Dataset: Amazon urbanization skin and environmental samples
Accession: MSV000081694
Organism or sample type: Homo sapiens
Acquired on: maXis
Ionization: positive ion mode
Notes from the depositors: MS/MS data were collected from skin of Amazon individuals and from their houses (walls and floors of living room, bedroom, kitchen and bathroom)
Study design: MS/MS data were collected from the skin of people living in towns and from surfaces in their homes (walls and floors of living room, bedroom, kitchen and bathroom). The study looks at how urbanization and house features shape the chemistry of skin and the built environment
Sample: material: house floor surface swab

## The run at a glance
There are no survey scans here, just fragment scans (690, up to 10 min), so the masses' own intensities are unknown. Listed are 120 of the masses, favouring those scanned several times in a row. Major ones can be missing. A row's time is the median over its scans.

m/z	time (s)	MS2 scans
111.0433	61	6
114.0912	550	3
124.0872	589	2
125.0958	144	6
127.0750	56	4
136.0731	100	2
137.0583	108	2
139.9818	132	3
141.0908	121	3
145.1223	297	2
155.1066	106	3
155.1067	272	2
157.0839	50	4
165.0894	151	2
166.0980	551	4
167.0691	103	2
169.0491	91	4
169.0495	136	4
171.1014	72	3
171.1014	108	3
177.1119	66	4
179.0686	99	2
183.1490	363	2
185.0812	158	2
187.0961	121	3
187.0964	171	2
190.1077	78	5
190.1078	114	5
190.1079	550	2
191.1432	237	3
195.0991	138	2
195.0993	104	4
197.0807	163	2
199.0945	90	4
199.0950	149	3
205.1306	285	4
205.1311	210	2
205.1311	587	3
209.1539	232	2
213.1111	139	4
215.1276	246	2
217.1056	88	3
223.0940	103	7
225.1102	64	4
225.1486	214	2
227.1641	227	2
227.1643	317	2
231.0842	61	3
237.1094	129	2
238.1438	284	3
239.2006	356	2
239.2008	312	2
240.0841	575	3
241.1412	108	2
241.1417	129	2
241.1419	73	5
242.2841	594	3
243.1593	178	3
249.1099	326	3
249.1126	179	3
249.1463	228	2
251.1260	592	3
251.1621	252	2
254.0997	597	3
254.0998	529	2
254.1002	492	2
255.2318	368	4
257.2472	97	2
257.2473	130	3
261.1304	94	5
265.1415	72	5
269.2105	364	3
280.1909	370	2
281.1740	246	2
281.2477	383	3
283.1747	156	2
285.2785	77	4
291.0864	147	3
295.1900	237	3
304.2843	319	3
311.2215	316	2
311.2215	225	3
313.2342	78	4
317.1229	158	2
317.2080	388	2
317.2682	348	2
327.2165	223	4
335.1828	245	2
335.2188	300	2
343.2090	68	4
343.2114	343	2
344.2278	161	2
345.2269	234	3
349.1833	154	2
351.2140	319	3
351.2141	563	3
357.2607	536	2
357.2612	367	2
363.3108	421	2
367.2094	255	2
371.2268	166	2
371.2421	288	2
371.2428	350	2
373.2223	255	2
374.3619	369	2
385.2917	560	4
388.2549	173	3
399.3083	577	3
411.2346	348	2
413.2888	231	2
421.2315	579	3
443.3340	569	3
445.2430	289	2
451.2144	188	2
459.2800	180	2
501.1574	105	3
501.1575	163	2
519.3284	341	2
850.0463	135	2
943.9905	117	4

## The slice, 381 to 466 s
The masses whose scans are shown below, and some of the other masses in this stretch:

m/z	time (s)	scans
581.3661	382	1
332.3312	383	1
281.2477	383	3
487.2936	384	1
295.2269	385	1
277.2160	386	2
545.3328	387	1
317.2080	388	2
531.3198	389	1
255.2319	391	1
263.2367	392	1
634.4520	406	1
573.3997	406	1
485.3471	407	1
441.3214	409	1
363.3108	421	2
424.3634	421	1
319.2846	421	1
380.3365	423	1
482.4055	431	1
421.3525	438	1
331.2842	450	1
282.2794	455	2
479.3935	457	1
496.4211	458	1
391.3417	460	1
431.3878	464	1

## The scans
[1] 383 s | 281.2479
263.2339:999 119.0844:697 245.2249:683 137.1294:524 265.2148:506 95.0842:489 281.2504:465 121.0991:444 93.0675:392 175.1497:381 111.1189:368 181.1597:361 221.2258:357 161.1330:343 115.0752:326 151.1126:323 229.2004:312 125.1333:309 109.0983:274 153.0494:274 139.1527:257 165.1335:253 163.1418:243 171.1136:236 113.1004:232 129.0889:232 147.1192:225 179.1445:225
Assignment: Composition C18H33O2+; not identified further. Much of the strong signal is not assigned to this ion.

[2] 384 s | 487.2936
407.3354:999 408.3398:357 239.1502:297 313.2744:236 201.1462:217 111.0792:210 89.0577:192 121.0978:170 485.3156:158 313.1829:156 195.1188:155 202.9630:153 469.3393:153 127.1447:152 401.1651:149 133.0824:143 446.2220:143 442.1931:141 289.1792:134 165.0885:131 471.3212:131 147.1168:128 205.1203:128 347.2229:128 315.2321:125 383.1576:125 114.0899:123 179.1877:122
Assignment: Neutral losses: SO3 to 407.3354. Small ions: 147.1168 C11H15+.

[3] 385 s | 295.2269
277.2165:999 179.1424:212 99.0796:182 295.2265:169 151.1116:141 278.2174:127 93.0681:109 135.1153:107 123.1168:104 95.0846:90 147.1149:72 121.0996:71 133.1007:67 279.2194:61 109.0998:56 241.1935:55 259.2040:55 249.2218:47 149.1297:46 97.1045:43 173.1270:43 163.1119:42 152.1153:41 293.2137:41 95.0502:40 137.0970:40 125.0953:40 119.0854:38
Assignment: [M+H]+ of C18H30O3. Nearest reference: FA 18:3;O; the fit is partial. Class: fatty acid.
Assigned peaks: 95.0846 = C7H11+ | 99.0796 = C6H11O+ | 119.0854 = C9H11+ | 123.1168 = C9H15+ | 133.1007 = C10H13+ | 137.0970 = C9H13O+ | 151.1116 = C10H15O+ | 163.1119 = C11H15O+ | 179.1424 = C12H19O+ | 241.1935 = C18H25+ (3 H2O lost) | 249.2218 = C17H29O+ (CH2O2 lost) | 259.2040 = C18H27O+ (2 H2O lost) | 277.2165 = C18H29O2+ (H2O lost) | 295.2265 = C18H31O3+ (precursor)

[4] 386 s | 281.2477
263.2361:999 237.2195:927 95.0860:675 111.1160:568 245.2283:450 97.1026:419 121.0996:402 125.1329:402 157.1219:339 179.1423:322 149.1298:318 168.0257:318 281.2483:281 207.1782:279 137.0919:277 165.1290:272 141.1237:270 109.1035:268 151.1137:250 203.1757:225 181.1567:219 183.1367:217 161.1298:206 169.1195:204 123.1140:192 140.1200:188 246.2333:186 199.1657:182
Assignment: Composition C18H33O2+; not identified further. A better scan would help confirm this.

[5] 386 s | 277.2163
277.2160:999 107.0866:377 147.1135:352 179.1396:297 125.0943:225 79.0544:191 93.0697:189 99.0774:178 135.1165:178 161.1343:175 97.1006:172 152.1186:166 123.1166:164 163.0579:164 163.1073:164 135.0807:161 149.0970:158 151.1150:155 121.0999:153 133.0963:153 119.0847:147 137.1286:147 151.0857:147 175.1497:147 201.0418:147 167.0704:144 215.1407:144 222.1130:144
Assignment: Elutes with scan 3, and the two masses fit one molecule, C18H30O3, as [M+H]+ there and [M+H-H2O]+ here. That would make the ion C18H29O2+.

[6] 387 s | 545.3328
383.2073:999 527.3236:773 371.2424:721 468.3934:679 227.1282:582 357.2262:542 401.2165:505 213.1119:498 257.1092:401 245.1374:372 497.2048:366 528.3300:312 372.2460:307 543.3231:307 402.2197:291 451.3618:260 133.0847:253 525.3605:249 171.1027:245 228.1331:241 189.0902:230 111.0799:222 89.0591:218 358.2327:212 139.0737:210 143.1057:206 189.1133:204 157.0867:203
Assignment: Neutral losses: H2O to 527.3236. Small ions: 157.0867 C8H13O3+, 89.0591 C4H9O2+. Often a marker: 89.0591 (polyethylene glycol unit); isomers are possible. Tentative formulas, best first: C29H45N4O6+, score 0.20.

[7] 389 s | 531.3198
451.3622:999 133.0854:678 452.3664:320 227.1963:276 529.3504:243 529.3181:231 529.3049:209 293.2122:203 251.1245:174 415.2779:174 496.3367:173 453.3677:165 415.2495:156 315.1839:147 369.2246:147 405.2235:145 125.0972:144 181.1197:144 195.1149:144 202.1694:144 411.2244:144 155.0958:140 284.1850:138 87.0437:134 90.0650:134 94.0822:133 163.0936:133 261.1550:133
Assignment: Neutral losses: SO3 to 451.3622. Small ions: 125.0972 C8H13O+, 87.0437 C4H7O2+.

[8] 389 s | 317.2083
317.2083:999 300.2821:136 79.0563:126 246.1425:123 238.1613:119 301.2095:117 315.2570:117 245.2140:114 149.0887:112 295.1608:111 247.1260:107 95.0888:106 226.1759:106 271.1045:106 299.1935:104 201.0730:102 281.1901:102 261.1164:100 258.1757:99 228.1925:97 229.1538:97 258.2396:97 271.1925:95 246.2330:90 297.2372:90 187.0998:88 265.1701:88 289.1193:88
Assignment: Comes out with scan 3, and together they fit one molecule, C18H30O3, as [M+H]+ there and [M+Na]+ here. So this ion is probably C18H30NaO3+.

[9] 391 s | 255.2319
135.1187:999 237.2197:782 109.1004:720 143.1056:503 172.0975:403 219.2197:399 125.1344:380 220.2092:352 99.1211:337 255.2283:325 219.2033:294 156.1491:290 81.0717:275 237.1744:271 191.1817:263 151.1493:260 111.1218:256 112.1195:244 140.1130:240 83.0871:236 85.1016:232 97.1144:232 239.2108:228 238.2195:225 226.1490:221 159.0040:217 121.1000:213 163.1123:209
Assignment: Composition C16H31O2+; not identified further. Much of the strong signal is not assigned to this ion.

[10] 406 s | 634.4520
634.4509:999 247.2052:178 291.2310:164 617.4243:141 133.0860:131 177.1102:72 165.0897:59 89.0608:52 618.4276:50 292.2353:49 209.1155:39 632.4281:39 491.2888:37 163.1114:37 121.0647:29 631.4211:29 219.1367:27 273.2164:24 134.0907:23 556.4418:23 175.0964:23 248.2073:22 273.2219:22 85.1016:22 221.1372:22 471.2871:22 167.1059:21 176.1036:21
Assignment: [M+NH4]+ of C33H60O10; best candidate, uncertain: Nonoxynol-9, CCCCCCCCCc1ccc(OCCOCCOCCOCCOCCOCCOCCOCCOCCO)cc1. (p = 0.51). Likely class: Phenol ethers.
Ranked candidates for C33H60O10 [M+NH4]+: Nonoxynol-9, CCCCCCCCCc1ccc(OCCOCCOCCOCCOCCOCCOCCOCCOCCO)cc1, p=51% | CCC(C)CCC(CC)c1ccc(OCCOCCOCCOCCOCCOCCOCCOCCOCCO)cc1, p=7% | CCC(C)CC(C)(CC)c1ccc(OCCOCCOCCOCCOCCOCCOCCOCCOCCO)cc1, p=6% | CCCCCCC(C)(C)c1ccc(OCCOCCOCCOCCOCCOCCOCCOCCOCCO)cc1, p=5% | other, p=31%
Assigned peaks: 85.1016 = C6H13+ | 89.0608 = C4H9O2+ | 121.0647 = C8H9O+ | 133.0860 = C6H13O3+ | 163.1114 = C11H15O+ | 167.1059 = C10H15O2+ | 175.0964 = C8H15O4+ | 219.1367 = C14H19O2+ | 221.1372 = C10H21O5+ | 247.2052 = C17H27O+ | 273.2219 = C19H29O+ | 291.2310 = C19H31O2+ | 617.4243 = C33H61O10+ (NH3 lost) | 634.4509 = C33H64NO10+ (precursor)

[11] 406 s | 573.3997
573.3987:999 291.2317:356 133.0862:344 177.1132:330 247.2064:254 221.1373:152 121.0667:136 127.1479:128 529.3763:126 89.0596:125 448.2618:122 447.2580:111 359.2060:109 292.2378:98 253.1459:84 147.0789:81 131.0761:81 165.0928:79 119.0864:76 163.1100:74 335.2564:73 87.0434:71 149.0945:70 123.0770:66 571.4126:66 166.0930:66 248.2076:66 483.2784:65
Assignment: C31H57O9+; most likely C31H56O9 as [M+H]+. No structure assigned. (p = 0.74).
Ranked candidates for C31H56O9 [M+H]+: CCCCCCCCCc1ccc(OCCOCCOCCOCCOCCOCCOCCOCCO)cc1, p=38% | other, p=62%
Assigned peaks: 87.0434 = C4H7O2+ | 119.0864 = C9H11+ | 127.1479 = C9H19+ | 247.2064 = C17H27O+ | 291.2317 = C19H31O2+ | 335.2564 = C21H35O3+ | 359.2060 = C18H31O7+ | 447.2580 = C22H39O9+ | 529.3763 = C29H53O8+ (C2H4O lost) | 573.3987 = C31H57O9+ (precursor)

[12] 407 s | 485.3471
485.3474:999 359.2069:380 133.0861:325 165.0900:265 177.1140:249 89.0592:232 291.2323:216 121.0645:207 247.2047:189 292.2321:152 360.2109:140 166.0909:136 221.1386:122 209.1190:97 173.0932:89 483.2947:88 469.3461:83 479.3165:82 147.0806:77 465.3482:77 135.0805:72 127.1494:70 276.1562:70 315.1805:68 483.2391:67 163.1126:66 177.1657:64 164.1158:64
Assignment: C27H49O7+; most likely C27H48O7 as [M+H]+. No structure assigned. (p = 0.90). Likely class: Benzene and substituted derivatives.
Ranked candidates for C27H48O7 [M+H]+: CCCCCCC(C)(C)c1ccc(OCCOCCOCCOCCOCCOCCO)cc1, p=26% | CCCCCCCCCc1ccc(OCCOCCOCCOCCOCCOCCO)cc1, p=5% | other, p=69%
Assigned peaks: 121.0645 = C8H9O+ | 135.0805 = C9H11O+ | 147.0806 = C10H11O+ | 163.1126 = C11H15O+ | 165.0900 = C10H13O2+ | 247.2047 = C17H27O+ | 291.2323 = C19H31O2+ | 315.1805 = C16H27O6+ | 359.2069 = C18H31O7+

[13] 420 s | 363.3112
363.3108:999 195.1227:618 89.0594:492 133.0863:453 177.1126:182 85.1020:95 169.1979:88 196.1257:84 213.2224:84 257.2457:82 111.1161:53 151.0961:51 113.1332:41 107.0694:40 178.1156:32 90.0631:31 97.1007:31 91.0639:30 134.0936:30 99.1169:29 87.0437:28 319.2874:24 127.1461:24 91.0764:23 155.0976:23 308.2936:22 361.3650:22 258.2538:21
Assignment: [M+H]+ of C20H42O5. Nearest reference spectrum 3,6,9,12-Tetraoxatetracosan-1-ol, CCCCCCCCCCCCOCCOCCOCCOCCO; the fit is partial, so an isomer is as likely. Chain, branch and double-bond positions are not determined.
Assigned peaks: 151.0961 = C6H15O4+ | 195.1227 = C8H19O5+ | 213.2224 = C14H29O+ | 257.2457 = C16H33O2+ | 363.3108 = C20H43O5+ (precursor)

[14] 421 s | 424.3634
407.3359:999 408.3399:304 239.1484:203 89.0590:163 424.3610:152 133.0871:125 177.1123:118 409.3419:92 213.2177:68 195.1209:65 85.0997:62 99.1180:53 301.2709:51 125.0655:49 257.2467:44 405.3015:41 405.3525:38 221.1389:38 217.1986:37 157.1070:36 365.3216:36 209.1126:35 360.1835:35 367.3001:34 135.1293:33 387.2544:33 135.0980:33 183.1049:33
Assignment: Likely Laureth-5, CCCCCCCCCCCCOCCOCCOCCOCCOCCO or a close isomer (C22H46O6, [M+NH4]+). (p = 0.83).
Assigned peaks: 99.1180 = C7H15+ | 239.1484 = C10H23O6+ | 407.3359 = C22H47O6+ (NH3 lost) | 424.3610 = C22H50NO6+ (precursor)

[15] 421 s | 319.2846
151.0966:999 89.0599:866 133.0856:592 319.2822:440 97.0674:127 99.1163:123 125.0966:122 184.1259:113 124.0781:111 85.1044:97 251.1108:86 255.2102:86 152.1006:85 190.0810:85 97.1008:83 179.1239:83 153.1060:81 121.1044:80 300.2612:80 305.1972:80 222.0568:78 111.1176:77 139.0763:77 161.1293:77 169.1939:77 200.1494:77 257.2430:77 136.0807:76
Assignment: [M+H]+ of C18H38O4; a weak lead is Triethylene Glycol Monododecyl Ether, CCCCCCCCCCCCOCCOCCOCCO or something close to it. (p = 0.57). Likely class: Organooxygen compounds.
Ranked candidates for C18H38O4 [M+H]+: Triethylene Glycol Monododecyl Ether, CCCCCCCCCCCCOCCOCCOCCO, p=31% | other, p=69%
Assigned peaks: 97.1008 = C7H13+ | 99.1163 = C7H15+ | 111.1176 = C8H15+ | 125.0966 = C8H13O+ | 151.0966 = C6H15O4+ | 169.1939 = C12H25+ | 319.2822 = C18H39O4+ (precursor)

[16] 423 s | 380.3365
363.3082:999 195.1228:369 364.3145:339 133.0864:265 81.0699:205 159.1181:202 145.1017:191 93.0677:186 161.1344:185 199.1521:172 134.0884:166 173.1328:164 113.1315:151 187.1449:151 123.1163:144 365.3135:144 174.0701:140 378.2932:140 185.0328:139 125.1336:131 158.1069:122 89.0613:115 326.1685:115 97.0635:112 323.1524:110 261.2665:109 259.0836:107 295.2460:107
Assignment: Elutes with scan 13, and the two masses fit one molecule, C20H42O5, as [M+H]+ there and [M+NH4]+ here. [M+NH4]+ of C20H42O5; a weak lead is 3,6,9,12-Tetraoxatetracosan-1-ol, CCCCCCCCCCCCOCCOCCOCCOCCO or something close to it.

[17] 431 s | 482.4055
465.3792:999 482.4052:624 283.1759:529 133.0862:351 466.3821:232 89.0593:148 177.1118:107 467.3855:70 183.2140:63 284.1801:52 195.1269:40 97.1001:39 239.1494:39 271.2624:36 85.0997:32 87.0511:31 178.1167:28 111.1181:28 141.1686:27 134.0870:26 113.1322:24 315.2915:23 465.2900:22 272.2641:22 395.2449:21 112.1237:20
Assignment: C25H56NO7+; most likely C25H52O7 as [M+NH4]+. No structure assigned. (p = 0.88). Likely class: Organooxygen compounds.
Ranked candidates for C25H52O7 [M+NH4]+: CCCCCCCCCCCCCOCCOCCOCCOCCOCCOCCO, p=33% | CC(C)CCCCCCCCCCOCCOCCOCCOCCOCCOCCO, p=15% | other, p=52%
Assigned peaks: 283.1759 = C12H27O7+ | 465.3792 = C25H53O7+ (NH3 lost) | 482.4052 = C25H56NO7+ (precursor)

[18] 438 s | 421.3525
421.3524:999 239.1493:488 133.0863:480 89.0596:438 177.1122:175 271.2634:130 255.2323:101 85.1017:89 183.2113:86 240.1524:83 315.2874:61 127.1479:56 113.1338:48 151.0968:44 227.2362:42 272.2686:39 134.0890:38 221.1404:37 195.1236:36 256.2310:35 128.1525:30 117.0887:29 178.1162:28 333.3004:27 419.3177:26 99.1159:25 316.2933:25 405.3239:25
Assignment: Level 3: related to the [M+H]+ ion of Laureth-5, CCCCCCCCCCCCOCCOCCOCCOCCOCCO, with +CH2 (+14.0157 Da). 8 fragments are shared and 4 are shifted. That gives C23H48O6 ([M+H]+). The formula is firmer than the structure.
Assigned peaks: 85.1017 = C6H13+ | 99.1159 = C7H15+ | 127.1479 = C9H19+ | 151.0968 = C6H15O4+ | 183.2113 = C13H27+ | 195.1236 = C8H19O5+ | 239.1493 = C10H23O6+ | 421.3524 = C23H49O6+ (precursor)

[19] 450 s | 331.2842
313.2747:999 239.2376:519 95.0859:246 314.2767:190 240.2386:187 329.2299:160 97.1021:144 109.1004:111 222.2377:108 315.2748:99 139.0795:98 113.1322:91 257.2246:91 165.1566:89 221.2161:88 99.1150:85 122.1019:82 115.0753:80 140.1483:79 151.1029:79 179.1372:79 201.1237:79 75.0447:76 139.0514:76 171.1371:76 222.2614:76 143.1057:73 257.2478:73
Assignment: A weak lead: MG 16:0, C19H38O4, [M+H]+. (p = 0.64).
Assigned peaks: 75.0447 = C3H7O2+ | 95.0859 = C7H11+ | 97.1021 = C7H13+ | 109.1004 = C8H13+ | 113.1322 = C8H17+ | 115.0753 = C6H11O2+ | 143.1057 = C8H15O2+ | 171.1371 = C10H19O2+ | 239.2376 = C16H31O+ (C3H8O3 lost) | 257.2478 = C16H33O2+ (C3H6O2 lost) | 313.2747 = C19H37O3+ (H2O lost)

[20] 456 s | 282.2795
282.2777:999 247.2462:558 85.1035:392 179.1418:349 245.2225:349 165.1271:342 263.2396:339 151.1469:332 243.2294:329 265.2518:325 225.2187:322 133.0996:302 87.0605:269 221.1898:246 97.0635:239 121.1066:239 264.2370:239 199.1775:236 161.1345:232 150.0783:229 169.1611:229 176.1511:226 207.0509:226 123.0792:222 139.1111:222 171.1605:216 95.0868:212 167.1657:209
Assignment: Best ion formula, uncertain: C18H36NO+. Much of the strong signal is not assigned to this ion.

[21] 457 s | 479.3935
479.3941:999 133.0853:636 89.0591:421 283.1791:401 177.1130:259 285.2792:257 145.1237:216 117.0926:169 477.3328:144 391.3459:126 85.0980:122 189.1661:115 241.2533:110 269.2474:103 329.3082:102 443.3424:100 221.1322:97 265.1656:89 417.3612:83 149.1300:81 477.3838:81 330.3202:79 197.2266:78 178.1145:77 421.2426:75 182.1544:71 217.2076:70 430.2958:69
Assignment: C26H55O7+; most likely C26H54O7 as [M+H]+. No structure assigned.

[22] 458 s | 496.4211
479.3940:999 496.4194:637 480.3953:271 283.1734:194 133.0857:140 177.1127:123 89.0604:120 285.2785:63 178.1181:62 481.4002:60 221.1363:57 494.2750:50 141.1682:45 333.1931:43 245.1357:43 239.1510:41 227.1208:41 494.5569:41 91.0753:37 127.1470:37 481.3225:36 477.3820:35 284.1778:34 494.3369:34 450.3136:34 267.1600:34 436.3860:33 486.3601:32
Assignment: Appears at about the same time as scan 21, and together they fit one molecule, C26H54O7, as [M+H]+ there and [M+NH4]+ here. [M+NH4]+ of C26H54O7; a weak lead is 3,6,9,12,15,18-Hexaoxadotriacontan-1-ol, CCCCCCCCCCCCCCOCCOCCOCCOCCOCCOCCO or something close to it. (p = 0.63). Likely class: Organooxygen compounds.
Assigned peaks: 283.1734 = C12H27O7+ | 479.3940 = C26H55O7+ (NH3 lost) | 496.4194 = C26H58NO7+ (precursor)

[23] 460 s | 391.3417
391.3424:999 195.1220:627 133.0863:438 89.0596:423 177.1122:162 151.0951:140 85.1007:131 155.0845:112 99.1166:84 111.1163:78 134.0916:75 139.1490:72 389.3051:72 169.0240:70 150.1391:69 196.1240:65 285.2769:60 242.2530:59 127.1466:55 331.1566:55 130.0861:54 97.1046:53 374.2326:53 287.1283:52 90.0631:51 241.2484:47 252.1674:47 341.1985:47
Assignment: C22H47O5+; most likely C22H46O5 as [M+H]+. No structure assigned. (p = 0.94). Likely class: Organooxygen compounds.
Ranked candidates for C22H46O5 [M+H]+: 2-[2-[2-(2-tetradecoxyethoxy)ethoxy]ethoxy]ethanol, CCCCCCCCCCCCCCOCCOCCOCCOCCO, p=48% | other, p=52%
Assigned peaks: 85.1007 = C6H13+ | 99.1166 = C7H15+ | 111.1163 = C8H15+ | 139.1490 = C10H19+ | 195.1220 = C8H19O5+ | 285.2769 = C18H37O2+ | 391.3424 = C22H47O5+ (precursor)

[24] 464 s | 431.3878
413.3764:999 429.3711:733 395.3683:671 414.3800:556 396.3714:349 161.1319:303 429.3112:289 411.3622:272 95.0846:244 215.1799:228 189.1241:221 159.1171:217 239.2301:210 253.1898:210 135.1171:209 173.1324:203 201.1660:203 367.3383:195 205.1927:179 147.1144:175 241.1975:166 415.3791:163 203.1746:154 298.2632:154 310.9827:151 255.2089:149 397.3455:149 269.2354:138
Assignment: Composition C29H51O2+; not identified further.

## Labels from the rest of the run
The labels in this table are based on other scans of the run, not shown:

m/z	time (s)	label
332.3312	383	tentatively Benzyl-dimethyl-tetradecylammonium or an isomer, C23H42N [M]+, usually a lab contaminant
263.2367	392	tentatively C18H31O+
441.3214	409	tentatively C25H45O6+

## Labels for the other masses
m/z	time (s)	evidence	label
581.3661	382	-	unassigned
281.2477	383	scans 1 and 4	probably C18H33O2+ (the spectrum may be mixed)
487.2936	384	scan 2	unassigned
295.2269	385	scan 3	tentatively FA 18:3;O or an isomer, C18H30O3 [M+H]+
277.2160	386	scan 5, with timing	probably [M+H-H2O]+ of the molecule that gives 295.2269 (tentatively FA 18:3;O or an isomer)
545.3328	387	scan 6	unassigned
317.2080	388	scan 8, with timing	probably [M+Na]+ of the molecule that gives 295.2269 (tentatively FA 18:3;O or an isomer)
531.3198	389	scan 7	unassigned
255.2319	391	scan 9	probably C16H31O2+ (the spectrum may be mixed)
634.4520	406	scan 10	tentatively Nonoxynol-9, C33H60O10 [M+NH4]+, usually a lab contaminant
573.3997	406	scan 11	probably C31H56O9 [M+H]+
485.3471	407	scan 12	probably C27H48O7 [M+H]+
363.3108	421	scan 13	tentatively 3,6,9,12-Tetraoxatetracosan-1-ol or an isomer, C20H42O5 [M+H]+, usually a lab contaminant
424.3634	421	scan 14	likely Laureth-5 or an isomer, C22H46O6 [M+NH4]+, usually a lab contaminant
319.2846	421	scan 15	tentatively Triethylene Glycol Monododecyl Ether or an isomer, C18H38O4 [M+H]+, usually a lab contaminant
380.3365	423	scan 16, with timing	probably [M+NH4]+ of the molecule that gives 363.3108 (tentatively 3,6,9,12-Tetraoxatetracosan-1-ol or an isomer), usually a lab contaminant
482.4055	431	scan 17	probably C25H52O7 [M+NH4]+
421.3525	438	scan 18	probably C23H48O6 [M+H]+
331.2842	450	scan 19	tentatively MG 16:0, C19H38O4 [M+H]+
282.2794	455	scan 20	tentatively C18H36NO+ (the spectrum may be mixed)
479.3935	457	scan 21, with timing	probably [M+H]+ of the molecule that gives 496.4211 (tentatively 3,6,9,12,15,18-Hexaoxadotriacontan-1-ol or an isomer), usually a lab contaminant
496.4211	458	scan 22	tentatively 3,6,9,12,15,18-Hexaoxadotriacontan-1-ol or an isomer, C26H54O7 [M+NH4]+, usually a lab contaminant
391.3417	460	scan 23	probably C22H46O5 [M+H]+
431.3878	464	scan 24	probably C29H51O2+

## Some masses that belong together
- At 385 s, 3 masses probably come from one molecule, tentatively FA 18:3;O or an isomer (C18H30O3): 295.2269 [M+H]+, 317.2080 [M+Na]+ and 277.2160 [M+H-H2O]+.
- At 421 s, 2 masses probably come from one molecule, tentatively 3,6,9,12-Tetraoxatetracosan-1-ol or an isomer (C20H42O5), usually a lab contaminant: 363.3108 [M+H]+ and 380.3365 [M+NH4]+.
- At 458 s, 2 masses probably come from one molecule, tentatively 3,6,9,12,15,18-Hexaoxadotriacontan-1-ol or an isomer (C26H54O7), usually a lab contaminant: 496.4211 [M+NH4]+ and 479.3935 [M+H]+.